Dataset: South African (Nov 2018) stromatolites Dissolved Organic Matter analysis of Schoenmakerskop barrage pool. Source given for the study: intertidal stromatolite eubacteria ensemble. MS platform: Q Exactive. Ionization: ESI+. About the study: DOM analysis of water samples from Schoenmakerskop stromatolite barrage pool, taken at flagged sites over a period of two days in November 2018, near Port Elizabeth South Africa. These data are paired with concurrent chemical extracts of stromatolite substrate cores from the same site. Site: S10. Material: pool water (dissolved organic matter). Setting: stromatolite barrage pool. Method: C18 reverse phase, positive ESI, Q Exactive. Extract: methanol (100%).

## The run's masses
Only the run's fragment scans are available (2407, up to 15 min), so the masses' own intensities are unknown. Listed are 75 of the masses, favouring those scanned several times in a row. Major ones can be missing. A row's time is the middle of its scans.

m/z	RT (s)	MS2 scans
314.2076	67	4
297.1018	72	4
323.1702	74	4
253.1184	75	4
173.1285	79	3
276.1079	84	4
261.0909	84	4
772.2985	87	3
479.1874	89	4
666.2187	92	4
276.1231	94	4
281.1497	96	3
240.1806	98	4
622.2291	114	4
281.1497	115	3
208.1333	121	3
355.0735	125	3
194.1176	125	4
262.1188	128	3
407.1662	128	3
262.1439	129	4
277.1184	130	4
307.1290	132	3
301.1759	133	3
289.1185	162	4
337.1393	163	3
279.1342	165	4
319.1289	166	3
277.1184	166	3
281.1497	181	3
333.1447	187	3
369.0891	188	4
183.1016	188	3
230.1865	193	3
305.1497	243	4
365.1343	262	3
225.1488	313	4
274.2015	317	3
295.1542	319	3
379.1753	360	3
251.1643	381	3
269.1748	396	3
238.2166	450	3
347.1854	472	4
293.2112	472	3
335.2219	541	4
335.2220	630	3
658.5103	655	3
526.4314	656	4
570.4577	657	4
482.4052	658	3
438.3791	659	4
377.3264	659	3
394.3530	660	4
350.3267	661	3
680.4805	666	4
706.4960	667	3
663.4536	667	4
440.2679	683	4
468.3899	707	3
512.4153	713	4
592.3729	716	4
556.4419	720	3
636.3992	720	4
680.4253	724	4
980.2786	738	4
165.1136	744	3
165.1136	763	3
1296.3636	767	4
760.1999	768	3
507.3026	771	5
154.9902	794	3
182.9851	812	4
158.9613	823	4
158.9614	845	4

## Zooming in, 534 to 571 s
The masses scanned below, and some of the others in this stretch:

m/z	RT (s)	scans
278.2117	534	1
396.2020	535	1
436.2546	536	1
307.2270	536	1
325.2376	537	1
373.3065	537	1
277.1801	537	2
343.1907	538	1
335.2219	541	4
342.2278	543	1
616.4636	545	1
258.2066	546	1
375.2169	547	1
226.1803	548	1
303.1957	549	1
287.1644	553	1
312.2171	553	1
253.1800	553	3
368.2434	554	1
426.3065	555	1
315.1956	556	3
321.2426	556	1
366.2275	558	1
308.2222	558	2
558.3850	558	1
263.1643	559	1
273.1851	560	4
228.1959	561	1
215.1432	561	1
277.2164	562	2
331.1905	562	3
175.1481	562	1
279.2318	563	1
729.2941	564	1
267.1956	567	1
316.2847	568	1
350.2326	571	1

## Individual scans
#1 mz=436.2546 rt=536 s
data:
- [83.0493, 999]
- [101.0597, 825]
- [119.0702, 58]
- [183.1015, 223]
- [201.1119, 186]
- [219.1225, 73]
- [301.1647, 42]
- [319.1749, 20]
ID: Ion C20H38NO9+, likely [M+NH4]+ of C20H34O9; structure open. (p = 0.99).
Peak assignments:
301.1647 C15H25O6+
219.1225 C10H19O5+
201.1119 C10H17O4+
183.1015 C10H15O3+
119.0702 C5H11O3+
101.0597 C5H9O2+
83.0493 C5H7O+

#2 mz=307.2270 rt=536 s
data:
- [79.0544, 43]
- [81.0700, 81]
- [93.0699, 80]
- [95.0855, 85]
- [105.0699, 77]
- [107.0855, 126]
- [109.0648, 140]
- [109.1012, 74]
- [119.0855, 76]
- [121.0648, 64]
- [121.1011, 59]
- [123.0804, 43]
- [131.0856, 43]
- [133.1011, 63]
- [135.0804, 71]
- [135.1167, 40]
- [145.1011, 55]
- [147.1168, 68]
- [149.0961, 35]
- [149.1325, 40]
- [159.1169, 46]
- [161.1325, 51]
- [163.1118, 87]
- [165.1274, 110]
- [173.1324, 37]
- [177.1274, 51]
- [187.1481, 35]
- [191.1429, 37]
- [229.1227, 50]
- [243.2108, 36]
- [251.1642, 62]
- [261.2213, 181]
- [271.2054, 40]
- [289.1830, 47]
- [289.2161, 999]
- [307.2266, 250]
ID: The ion is C19H31O3+. (p = 1.00).
Peak assignments:
307.2266 C19H31O3+ (precursor)
289.2161 C19H29O2+ loss of H2O
261.2213 C18H29O+ loss of CH2O2
251.1642 C15H23O3+ loss of C4H8
177.1274 C12H17O+
165.1274 C11H17O+
163.1118 C11H15O+
161.1325 C12H17+
159.1169 C12H15+
147.1168 C11H15+
145.1011 C11H13+
135.0804 C9H11O+
133.1011 C10H13+
131.0856 C10H11+
123.0804 C8H11O+
121.0648 C8H9O+
119.0855 C9H11+
109.1012 C8H13+
109.0648 C7H9O+
107.0855 C8H11+
105.0699 C8H9+
95.0855 C7H11+
93.0699 C7H9+
81.0700 C6H9+
79.0544 C6H7+

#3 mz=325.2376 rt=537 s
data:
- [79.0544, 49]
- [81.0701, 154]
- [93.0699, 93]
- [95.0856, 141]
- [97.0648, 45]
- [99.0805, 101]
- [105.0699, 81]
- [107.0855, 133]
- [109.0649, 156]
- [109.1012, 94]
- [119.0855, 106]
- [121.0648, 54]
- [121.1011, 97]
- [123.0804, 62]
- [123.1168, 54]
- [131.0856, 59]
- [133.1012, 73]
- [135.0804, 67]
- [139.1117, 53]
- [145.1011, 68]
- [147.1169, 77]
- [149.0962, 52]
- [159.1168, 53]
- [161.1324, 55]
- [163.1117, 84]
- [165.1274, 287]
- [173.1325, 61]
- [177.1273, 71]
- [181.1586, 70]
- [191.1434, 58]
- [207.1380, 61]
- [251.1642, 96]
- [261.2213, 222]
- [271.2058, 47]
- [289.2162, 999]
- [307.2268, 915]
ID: Ion C19H33O4+, likely [M+H]+ of C19H32O4; structure open. (p = 0.94).
Peak assignments:
307.2268 C19H31O3+ loss of H2O
289.2162 C19H29O2+ loss of 2 H2O
271.2058 C19H27O+ loss of 3 H2O
261.2213 C18H29O+ loss of CH2O2 + H2O
251.1642 C15H23O3+ loss of C4H10O
207.1380 C13H19O2+
191.1434 C13H19O+
181.1586 C12H21O+
177.1273 C12H17O+
173.1325 C13H17+
165.1274 C11H17O+
163.1117 C11H15O+
161.1324 C12H17+
159.1168 C12H15+
149.0962 C10H13O+
147.1169 C11H15+
145.1011 C11H13+
139.1117 C9H15O+
135.0804 C9H11O+
133.1012 C10H13+
131.0856 C10H11+
123.1168 C9H15+
123.0804 C8H11O+
121.0648 C8H9O+
119.0855 C9H11+
109.1012 C8H13+
109.0649 C7H9O+
107.0855 C8H11+
105.0699 C8H9+
99.0805 C6H11O+
97.0648 C6H9O+
95.0856 C7H11+
93.0699 C7H9+
81.0701 C6H9+
79.0544 C6H7+

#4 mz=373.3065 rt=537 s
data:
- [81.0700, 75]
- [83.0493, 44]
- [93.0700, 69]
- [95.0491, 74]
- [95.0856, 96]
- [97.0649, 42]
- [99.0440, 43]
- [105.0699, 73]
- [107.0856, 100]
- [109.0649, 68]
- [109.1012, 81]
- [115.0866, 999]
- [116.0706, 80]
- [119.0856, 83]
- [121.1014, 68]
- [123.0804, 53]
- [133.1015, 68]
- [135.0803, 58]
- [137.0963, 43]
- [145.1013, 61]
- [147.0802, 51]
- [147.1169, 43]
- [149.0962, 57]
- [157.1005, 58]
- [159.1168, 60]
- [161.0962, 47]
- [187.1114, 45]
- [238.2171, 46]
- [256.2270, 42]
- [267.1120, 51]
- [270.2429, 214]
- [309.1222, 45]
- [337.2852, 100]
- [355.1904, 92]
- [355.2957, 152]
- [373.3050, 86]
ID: Ion C20H41N2O4+, likely [M+H]+ of C20H40N2O4; structure open. (p = 0.93).
Peak assignments:
373.3050 C20H41N2O4+ (precursor)
355.2957 C20H39N2O3+ loss of H2O
337.2852 C20H37N2O2+ loss of 2 H2O
270.2429 C16H32NO2+
256.2270 C15H30NO2+
238.2171 C15H28NO+
187.1114 C13H15O+
161.0962 C11H13O+
159.1168 C12H15+
157.1005 C12H13+
149.0962 C10H13O+
147.1169 C11H15+
147.0802 C10H11O+
145.1013 C11H13+
137.0963 C9H13O+
135.0803 C9H11O+
133.1015 C10H13+
123.0804 C8H11O+
119.0856 C9H11+
116.0706 C5H10NO2+
115.0866 C5H11N2O+
109.1012 C8H13+
109.0649 C7H9O+
107.0856 C8H11+
105.0699 C8H9+
99.0440 C5H7O2+
97.0649 C6H9O+
95.0856 C7H11+
95.0491 C6H7O+
93.0700 C7H9+
83.0493 C5H7O+
81.0700 C6H9+
Ranked candidates for C20H40N2O4 [M+H]+:
CCCCCCCCCCCCC(O)CC(=O)NC(CCCN)C(=O)O (in silico): 0.14
other: 0.86

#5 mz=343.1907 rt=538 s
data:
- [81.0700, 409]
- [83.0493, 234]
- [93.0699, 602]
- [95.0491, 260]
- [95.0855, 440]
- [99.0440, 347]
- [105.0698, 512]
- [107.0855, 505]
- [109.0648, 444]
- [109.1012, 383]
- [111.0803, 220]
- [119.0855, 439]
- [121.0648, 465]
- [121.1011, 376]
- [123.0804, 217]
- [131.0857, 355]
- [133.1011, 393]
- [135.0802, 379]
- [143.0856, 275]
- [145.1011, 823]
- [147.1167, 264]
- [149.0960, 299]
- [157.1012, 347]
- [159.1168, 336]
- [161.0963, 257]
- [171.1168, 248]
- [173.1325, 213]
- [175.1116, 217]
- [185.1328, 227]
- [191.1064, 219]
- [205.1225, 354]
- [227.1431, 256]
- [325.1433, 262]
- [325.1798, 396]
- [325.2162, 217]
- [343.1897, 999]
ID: The ion is C21H27O4+. (p = 1.00).
Peak assignments:
343.1897 C21H27O4+ (precursor)
325.1798 C21H25O3+ loss of H2O
227.1431 C16H19O+
205.1225 C13H17O2+
191.1064 C12H15O2+
185.1328 C14H17+
175.1116 C12H15O+
173.1325 C13H17+
171.1168 C13H15+
161.0963 C11H13O+
159.1168 C12H15+
157.1012 C12H13+
149.0960 C10H13O+
147.1167 C11H15+
145.1011 C11H13+
143.0856 C11H11+
135.0802 C9H11O+
133.1011 C10H13+
131.0857 C10H11+
123.0804 C8H11O+
121.0648 C8H9O+
119.0855 C9H11+
111.0803 C7H11O+
109.1012 C8H13+
109.0648 C7H9O+
107.0855 C8H11+
105.0698 C8H9+
99.0440 C5H7O2+
95.0855 C7H11+
95.0491 C6H7O+
93.0699 C7H9+
83.0493 C5H7O+
81.0700 C6H9+

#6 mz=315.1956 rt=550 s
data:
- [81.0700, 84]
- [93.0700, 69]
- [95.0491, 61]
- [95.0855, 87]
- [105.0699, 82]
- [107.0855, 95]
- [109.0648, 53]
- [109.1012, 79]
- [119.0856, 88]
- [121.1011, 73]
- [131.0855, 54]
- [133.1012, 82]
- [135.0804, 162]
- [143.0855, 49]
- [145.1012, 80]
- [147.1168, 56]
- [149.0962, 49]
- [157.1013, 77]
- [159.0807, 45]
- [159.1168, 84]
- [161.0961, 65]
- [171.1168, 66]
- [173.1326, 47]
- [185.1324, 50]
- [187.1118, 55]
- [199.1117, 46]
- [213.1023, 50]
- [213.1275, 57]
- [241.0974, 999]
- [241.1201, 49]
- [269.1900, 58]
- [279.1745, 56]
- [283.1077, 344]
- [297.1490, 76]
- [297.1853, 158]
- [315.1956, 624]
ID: The ion is C20H27O3+. Some main peaks are unassigned, so the spectrum may be mixed.

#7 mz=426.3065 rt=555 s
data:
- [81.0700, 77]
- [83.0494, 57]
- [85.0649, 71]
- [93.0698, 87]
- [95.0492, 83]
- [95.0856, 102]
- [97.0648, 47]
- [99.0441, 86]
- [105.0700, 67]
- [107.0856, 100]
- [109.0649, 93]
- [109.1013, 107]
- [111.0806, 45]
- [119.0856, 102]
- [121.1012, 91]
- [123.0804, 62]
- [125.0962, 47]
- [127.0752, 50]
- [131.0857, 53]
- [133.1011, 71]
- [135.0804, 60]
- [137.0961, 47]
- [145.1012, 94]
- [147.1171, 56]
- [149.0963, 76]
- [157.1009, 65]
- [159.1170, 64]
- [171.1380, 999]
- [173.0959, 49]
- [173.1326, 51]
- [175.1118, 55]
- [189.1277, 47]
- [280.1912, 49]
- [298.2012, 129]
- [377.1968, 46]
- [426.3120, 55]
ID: Tentative formulas, best first: C20H44NO8+, score 0.60. The first would be C20H40O8 as [M+NH4]+. Under C20H44NO8+: peaks explained: 189.1277 C13H17O+, 175.1118 C12H15O+, 173.1326 C13H17+, 173.0959 C12H13O+, 171.1380 C10H19O2+, 159.1170 C12H15+, 157.1009 C12H13+, 149.0963 C10H13O+, 147.1171 C11H15+, 145.1012 C11H13+, 137.0961 C9H13O+, 135.0804 C9H11O+, 133.1011 C10H13+, 131.0857 C10H11+, 127.0752 C7H11O2+, 125.0962 C8H13O+, 123.0804 C8H11O+, 119.0856 C9H11+, 111.0806 C7H11O+, 109.1013 C8H13+, 109.0649 C7H9O+, 107.0856 C8H11+, 105.0700 C8H9+, 99.0441 C5H7O2+, 97.0648 C6H9O+, 95.0856 C7H11+, 95.0492 C6H7O+, 93.0698 C7H9+, 85.0649 C5H9O+, 83.0494 C5H7O+, 81.0700 C6H9+. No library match.

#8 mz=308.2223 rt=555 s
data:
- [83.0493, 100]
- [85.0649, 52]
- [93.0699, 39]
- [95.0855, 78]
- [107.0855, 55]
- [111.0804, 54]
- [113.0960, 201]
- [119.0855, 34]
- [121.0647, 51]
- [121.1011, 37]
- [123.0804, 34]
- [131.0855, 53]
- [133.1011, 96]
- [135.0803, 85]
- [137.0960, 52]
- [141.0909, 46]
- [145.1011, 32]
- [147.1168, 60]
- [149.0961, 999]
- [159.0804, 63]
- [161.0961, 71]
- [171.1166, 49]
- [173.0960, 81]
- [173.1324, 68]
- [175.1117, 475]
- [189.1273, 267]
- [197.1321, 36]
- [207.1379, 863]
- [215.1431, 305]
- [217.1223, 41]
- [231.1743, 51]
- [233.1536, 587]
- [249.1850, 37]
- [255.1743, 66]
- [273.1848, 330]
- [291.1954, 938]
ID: The ion is C18H30NO3+. (p = 1.00).
Peak assignments:
291.1954 C18H27O3+ loss of NH3
273.1848 C18H25O2+ loss of H2O + NH3
255.1743 C18H23O+ loss of 2 H2O + NH3
233.1536 C15H21O2+ loss of C3H9NO
231.1743 C16H23O+ loss of C2H7NO2
215.1431 C15H19O+
207.1379 C13H19O2+
189.1273 C13H17O+
175.1117 C12H15O+
173.1324 C13H17+
161.0961 C11H13O+
159.0804 C11H11O+
149.0961 C10H13O+
147.1168 C11H15+
141.0909 C8H13O2+
137.0960 C9H13O+
135.0803 C9H11O+
133.1011 C10H13+
131.0855 C10H11+
121.0647 C8H9O+
113.0960 C7H13O+
111.0804 C7H11O+
107.0855 C8H11+
95.0855 C7H11+
85.0649 C5H9O+
83.0493 C5H7O+

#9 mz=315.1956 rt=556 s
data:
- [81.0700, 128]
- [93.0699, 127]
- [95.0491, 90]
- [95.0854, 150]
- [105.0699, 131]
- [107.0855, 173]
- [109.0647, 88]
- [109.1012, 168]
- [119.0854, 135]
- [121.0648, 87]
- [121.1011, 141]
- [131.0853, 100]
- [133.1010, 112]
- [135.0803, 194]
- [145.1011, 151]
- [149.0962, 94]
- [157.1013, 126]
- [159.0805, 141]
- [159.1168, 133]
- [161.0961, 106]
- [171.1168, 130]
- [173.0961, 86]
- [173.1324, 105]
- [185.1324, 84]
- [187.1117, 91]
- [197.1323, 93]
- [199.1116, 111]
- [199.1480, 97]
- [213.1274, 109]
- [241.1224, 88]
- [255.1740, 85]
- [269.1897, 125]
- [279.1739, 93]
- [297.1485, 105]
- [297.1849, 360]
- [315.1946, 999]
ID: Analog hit: Medrysone | CC(=O)C1CCC2C3CC(C)C4=CC(=O)CCC4(C)C3C(O)CC12C | [M+H]+ | delta -30.0470 | -C2H6. That gives C20H26O3 ([M+H]+). Treat the relationship as a lead only.
Peak assignments:
315.1946 C20H27O3+ (precursor)
297.1849 C20H25O2+ loss of H2O
279.1739 C20H23O+ loss of 2 H2O
269.1897 C19H25O+ loss of CH2O2
255.1740 C18H23O+ loss of C2H4O2
213.1274 C15H17O+
199.1480 C15H19+
187.1117 C13H15O+
185.1324 C14H17+
173.1324 C13H17+
173.0961 C12H13O+
171.1168 C13H15+
161.0961 C11H13O+
159.1168 C12H15+
159.0805 C11H11O+
157.1013 C12H13+
149.0962 C10H13O+
145.1011 C11H13+
135.0803 C9H11O+
133.1010 C10H13+
131.0853 C10H11+
121.0648 C8H9O+
119.0854 C9H11+
109.1012 C8H13+
107.0855 C8H11+
105.0699 C8H9+
95.0854 C7H11+
93.0699 C7H9+
81.0700 C6H9+

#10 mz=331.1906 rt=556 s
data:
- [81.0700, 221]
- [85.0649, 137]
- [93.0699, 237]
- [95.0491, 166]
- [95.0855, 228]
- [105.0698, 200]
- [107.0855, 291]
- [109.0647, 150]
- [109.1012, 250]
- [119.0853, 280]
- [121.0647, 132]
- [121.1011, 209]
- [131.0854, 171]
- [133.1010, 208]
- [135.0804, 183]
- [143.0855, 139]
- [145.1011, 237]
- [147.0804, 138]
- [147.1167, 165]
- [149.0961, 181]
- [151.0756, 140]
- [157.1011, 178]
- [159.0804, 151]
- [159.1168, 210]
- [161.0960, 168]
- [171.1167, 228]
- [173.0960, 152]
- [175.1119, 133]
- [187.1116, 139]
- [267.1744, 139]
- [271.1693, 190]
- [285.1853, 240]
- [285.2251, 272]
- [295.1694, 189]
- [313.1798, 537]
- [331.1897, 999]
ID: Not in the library, but it fragments like 3,8,12,16-tetramethyl-7,18-dioxatricyclo[13.3.0.06,8]octadeca-2,11,15-trien-17-one (CC1=CCCC2(C)OC2CCC(C)=CC2OC(=O)C(C)=C2CC1) offset by +13.9793 = +O -H2. So [M+H]+ of C20H26O4. The link is tentative.
Peak assignments:
331.1897 C20H27O4+ (precursor)
313.1798 C20H25O3+ loss of H2O
295.1694 C20H23O2+ loss of 2 H2O
285.1853 C19H25O2+ loss of CH2O2
271.1693 C18H23O2+ loss of C2H4O2
267.1744 C19H23O+ loss of CH2O2 + H2O
187.1116 C13H15O+
175.1119 C12H15O+
173.0960 C12H13O+
171.1167 C13H15+
161.0960 C11H13O+
159.1168 C12H15+
159.0804 C11H11O+
157.1011 C12H13+
149.0961 C10H13O+
147.1167 C11H15+
147.0804 C10H11O+
145.1011 C11H13+
135.0804 C9H11O+
133.1010 C10H13+
131.0854 C10H11+
121.0647 C8H9O+
119.0853 C9H11+
109.1012 C8H13+
109.0647 C7H9O+
107.0855 C8H11+
105.0698 C8H9+
95.0855 C7H11+
95.0491 C6H7O+
93.0699 C7H9+
85.0649 C5H9O+
81.0700 C6H9+

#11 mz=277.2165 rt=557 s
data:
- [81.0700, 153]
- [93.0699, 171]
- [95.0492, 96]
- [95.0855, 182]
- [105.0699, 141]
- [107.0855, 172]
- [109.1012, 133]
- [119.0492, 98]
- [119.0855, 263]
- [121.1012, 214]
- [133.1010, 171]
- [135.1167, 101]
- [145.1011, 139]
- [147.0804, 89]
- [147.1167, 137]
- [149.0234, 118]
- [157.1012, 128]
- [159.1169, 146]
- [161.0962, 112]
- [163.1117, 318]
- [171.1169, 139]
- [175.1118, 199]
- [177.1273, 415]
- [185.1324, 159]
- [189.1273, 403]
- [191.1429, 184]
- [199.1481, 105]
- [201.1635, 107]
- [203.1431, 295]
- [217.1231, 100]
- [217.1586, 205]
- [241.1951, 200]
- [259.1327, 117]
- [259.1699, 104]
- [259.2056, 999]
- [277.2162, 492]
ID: The ion is C18H29O2+. (p = 1.00).
Peak assignments:
277.2162 C18H29O2+ (precursor)
259.2056 C18H27O+ loss of H2O
241.1951 C18H25+ loss of 2 H2O
217.1586 C15H21O+ loss of C3H8O
203.1431 C14H19O+ loss of C4H10O
201.1635 C15H21+ loss of C3H8O2
199.1481 C15H19+
191.1429 C13H19O+ loss of C5H10O
189.1273 C13H17O+ loss of C5H12O
177.1273 C12H17O+
175.1118 C12H15O+
163.1117 C11H15O+
161.0962 C11H13O+
159.1169 C12H15+
147.1167 C11H15+
147.0804 C10H11O+
145.1011 C11H13+
135.1167 C10H15+
133.1010 C10H13+
119.0855 C9H11+
119.0492 C8H7O+
109.1012 C8H13+
107.0855 C8H11+
105.0699 C8H9+
95.0855 C7H11+
95.0492 C6H7O+
93.0699 C7H9+
81.0700 C6H9+

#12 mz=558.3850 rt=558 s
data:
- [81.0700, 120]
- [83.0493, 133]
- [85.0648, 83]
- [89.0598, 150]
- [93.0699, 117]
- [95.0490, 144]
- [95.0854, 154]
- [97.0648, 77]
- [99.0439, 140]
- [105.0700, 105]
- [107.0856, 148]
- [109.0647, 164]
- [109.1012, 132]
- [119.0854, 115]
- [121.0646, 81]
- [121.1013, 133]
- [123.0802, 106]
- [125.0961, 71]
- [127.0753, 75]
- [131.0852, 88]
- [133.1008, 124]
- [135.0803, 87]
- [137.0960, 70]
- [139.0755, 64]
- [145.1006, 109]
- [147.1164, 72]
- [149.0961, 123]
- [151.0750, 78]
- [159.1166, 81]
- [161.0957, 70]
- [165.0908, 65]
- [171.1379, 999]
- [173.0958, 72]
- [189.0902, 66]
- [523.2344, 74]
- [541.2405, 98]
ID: Tentatively CCCCCCCC(=O)OCCOCCOCCOCCOCCOCCOCCOCCOCCO (C26H52O11, [M+NH4]+). (p = 0.55).
Peak assignments:
189.0902 C12H13O2+
173.0958 C12H13O+
171.1379 C10H19O2+
165.0908 C10H13O2+
161.0957 C11H13O+
159.1166 C12H15+
151.0750 C9H11O2+
149.0961 C10H13O+
147.1164 C11H15+
145.1006 C11H13+
139.0755 C8H11O2+
137.0960 C9H13O+
135.0803 C9H11O+
133.1008 C10H13+
131.0852 C10H11+
127.0753 C7H11O2+
125.0961 C8H13O+
123.0802 C8H11O+
121.0646 C8H9O+
119.0854 C9H11+
109.1012 C8H13+
109.0647 C7H9O+
107.0856 C8H11+
105.0700 C8H9+
99.0439 C5H7O2+
97.0648 C6H9O+
95.0854 C7H11+
95.0490 C6H7O+
93.0699 C7H9+
89.0598 C4H9O2+
85.0648 C5H9O+
83.0493 C5H7O+
81.0700 C6H9+
Ranked candidates for C26H52O11 [M+NH4]+:
CCCCCCCC(=O)OCCOCCOCCOCCOCCOCCOCCOCCOCCO: 0.55
CCCCC(CC)C(=O)OCCOCCOCCOCCOCCOCCOCCOCCOCCO: 0.04
other: 0.41

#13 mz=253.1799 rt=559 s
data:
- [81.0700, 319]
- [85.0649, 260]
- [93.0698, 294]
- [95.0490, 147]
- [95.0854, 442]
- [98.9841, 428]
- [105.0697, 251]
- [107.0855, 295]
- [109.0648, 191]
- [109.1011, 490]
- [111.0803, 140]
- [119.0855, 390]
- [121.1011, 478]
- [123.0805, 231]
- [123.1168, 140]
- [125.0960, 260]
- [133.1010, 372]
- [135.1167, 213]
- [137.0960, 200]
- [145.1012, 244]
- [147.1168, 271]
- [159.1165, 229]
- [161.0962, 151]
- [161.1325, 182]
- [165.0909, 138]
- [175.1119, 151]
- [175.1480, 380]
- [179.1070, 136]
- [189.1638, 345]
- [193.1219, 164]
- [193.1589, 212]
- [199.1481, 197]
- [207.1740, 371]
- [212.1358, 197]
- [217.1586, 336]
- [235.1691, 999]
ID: The ion is C15H25O3+. (p = 1.00).
Peak assignments:
235.1691 C15H23O2+ loss of H2O
217.1586 C15H21O+ loss of 2 H2O
207.1740 C14H23O+ loss of CH2O2
199.1481 C15H19+ loss of 3 H2O
193.1589 C13H21O+ loss of C2H4O2
193.1219 C12H17O2+ loss of C3H8O
189.1638 C14H21+ loss of CH2O2 + H2O
179.1070 C11H15O2+ loss of C4H10O
175.1480 C13H19+ loss of C2H6O3
175.1119 C12H15O+
165.0909 C10H13O2+ loss of C5H12O
161.1325 C12H17+ loss of C3H8O3
159.1165 C12H15+
147.1168 C11H15+
137.0960 C9H13O+
135.1167 C10H15+
133.1010 C10H13+
125.0960 C8H13O+
123.1168 C9H15+
123.0805 C8H11O+
119.0855 C9H11+
111.0803 C7H11O+
109.1011 C8H13+
109.0648 C7H9O+
107.0855 C8H11+
105.0697 C8H9+
95.0854 C7H11+
95.0490 C6H7O+
93.0698 C7H9+
85.0649 C5H9O+
81.0700 C6H9+

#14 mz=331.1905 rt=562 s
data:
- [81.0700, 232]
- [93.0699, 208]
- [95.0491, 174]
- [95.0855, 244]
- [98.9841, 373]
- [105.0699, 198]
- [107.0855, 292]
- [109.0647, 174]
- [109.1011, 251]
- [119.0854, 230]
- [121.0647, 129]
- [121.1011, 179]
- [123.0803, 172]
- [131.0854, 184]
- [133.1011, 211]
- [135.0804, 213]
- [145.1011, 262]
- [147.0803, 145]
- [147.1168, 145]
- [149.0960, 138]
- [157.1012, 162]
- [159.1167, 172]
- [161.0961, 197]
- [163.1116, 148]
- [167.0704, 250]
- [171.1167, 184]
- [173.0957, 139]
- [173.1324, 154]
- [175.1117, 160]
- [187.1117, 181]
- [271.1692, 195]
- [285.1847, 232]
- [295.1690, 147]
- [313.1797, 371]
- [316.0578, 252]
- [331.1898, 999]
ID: The ion is C20H27O4+. (p = 1.00).
Peak assignments:
331.1898 C20H27O4+ (precursor)
313.1797 C20H25O3+ loss of H2O
295.1690 C20H23O2+ loss of 2 H2O
285.1847 C19H25O2+ loss of CH2O2
271.1692 C18H23O2+ loss of C2H4O2
187.1117 C13H15O+
175.1117 C12H15O+
173.1324 C13H17+
173.0957 C12H13O+
171.1167 C13H15+
167.0704 C9H11O3+
163.1116 C11H15O+
161.0961 C11H13O+
159.1167 C12H15+
157.1012 C12H13+
149.0960 C10H13O+
147.1168 C11H15+
147.0803 C10H11O+
145.1011 C11H13+
135.0804 C9H11O+
133.1011 C10H13+
131.0854 C10H11+
123.0803 C8H11O+
121.0647 C8H9O+
119.0854 C9H11+
109.1011 C8H13+
109.0647 C7H9O+
107.0855 C8H11+
105.0699 C8H9+
95.0855 C7H11+
95.0491 C6H7O+
93.0699 C7H9+
81.0700 C6H9+

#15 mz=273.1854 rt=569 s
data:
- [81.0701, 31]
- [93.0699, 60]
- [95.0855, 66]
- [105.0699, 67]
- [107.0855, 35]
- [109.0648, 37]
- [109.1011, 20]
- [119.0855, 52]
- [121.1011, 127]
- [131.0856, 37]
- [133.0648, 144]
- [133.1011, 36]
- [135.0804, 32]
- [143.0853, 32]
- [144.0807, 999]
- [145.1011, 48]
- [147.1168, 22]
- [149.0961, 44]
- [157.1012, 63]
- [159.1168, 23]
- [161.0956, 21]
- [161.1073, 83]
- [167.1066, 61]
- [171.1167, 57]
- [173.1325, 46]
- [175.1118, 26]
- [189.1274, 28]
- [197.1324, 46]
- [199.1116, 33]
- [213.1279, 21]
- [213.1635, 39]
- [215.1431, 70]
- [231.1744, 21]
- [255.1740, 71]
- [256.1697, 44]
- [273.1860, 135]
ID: The ion is C18H25O2+. Some main peaks are unassigned, so the spectrum may be mixed.

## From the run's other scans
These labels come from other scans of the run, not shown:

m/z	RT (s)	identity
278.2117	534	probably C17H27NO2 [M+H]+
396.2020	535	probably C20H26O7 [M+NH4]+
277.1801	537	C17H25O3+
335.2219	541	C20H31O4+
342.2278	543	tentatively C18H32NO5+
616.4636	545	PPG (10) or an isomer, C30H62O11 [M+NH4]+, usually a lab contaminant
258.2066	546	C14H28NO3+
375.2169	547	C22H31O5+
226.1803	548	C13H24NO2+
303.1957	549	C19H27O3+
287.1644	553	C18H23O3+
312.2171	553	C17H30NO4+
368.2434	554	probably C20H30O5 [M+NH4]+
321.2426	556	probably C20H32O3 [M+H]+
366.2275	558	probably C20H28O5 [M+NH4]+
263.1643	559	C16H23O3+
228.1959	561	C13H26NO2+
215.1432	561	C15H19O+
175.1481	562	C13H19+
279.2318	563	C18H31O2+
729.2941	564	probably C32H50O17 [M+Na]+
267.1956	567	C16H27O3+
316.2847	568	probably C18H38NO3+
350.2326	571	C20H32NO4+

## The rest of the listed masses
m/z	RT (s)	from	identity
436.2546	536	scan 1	probably C20H34O9 [M+NH4]+
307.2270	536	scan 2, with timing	probably [M+H-H2O]+ of the molecule that gives 325.2376 (C19H32O4)
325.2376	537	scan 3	probably C19H32O4 [M+H]+
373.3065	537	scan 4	probably C20H40N2O4 [M+H]+
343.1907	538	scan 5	C21H27O4+
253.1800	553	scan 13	C15H25O3+
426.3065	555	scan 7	unknown
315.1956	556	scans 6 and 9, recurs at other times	probably C20H26O3 [M+H]+ (perhaps background, or a peak's tail)
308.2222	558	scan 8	C18H30NO3+
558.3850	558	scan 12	tentatively CCCCCCCC(=O)OCCOCCOCCOCCOCCOCCOCCOCCOCCO, C26H52O11 [M+NH4]+, usually a lab contaminant
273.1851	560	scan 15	probably C18H25O2+ (the spectrum may be mixed)
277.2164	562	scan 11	C18H29O2+
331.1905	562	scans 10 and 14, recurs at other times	probably C20H26O4 [M+H]+ (perhaps background, or a peak's tail)

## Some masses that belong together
- At 537 s, 2 masses probably come from one molecule, C19H32O4: 325.2376 [M+H]+ and 307.2270 [M+H-H2O]+.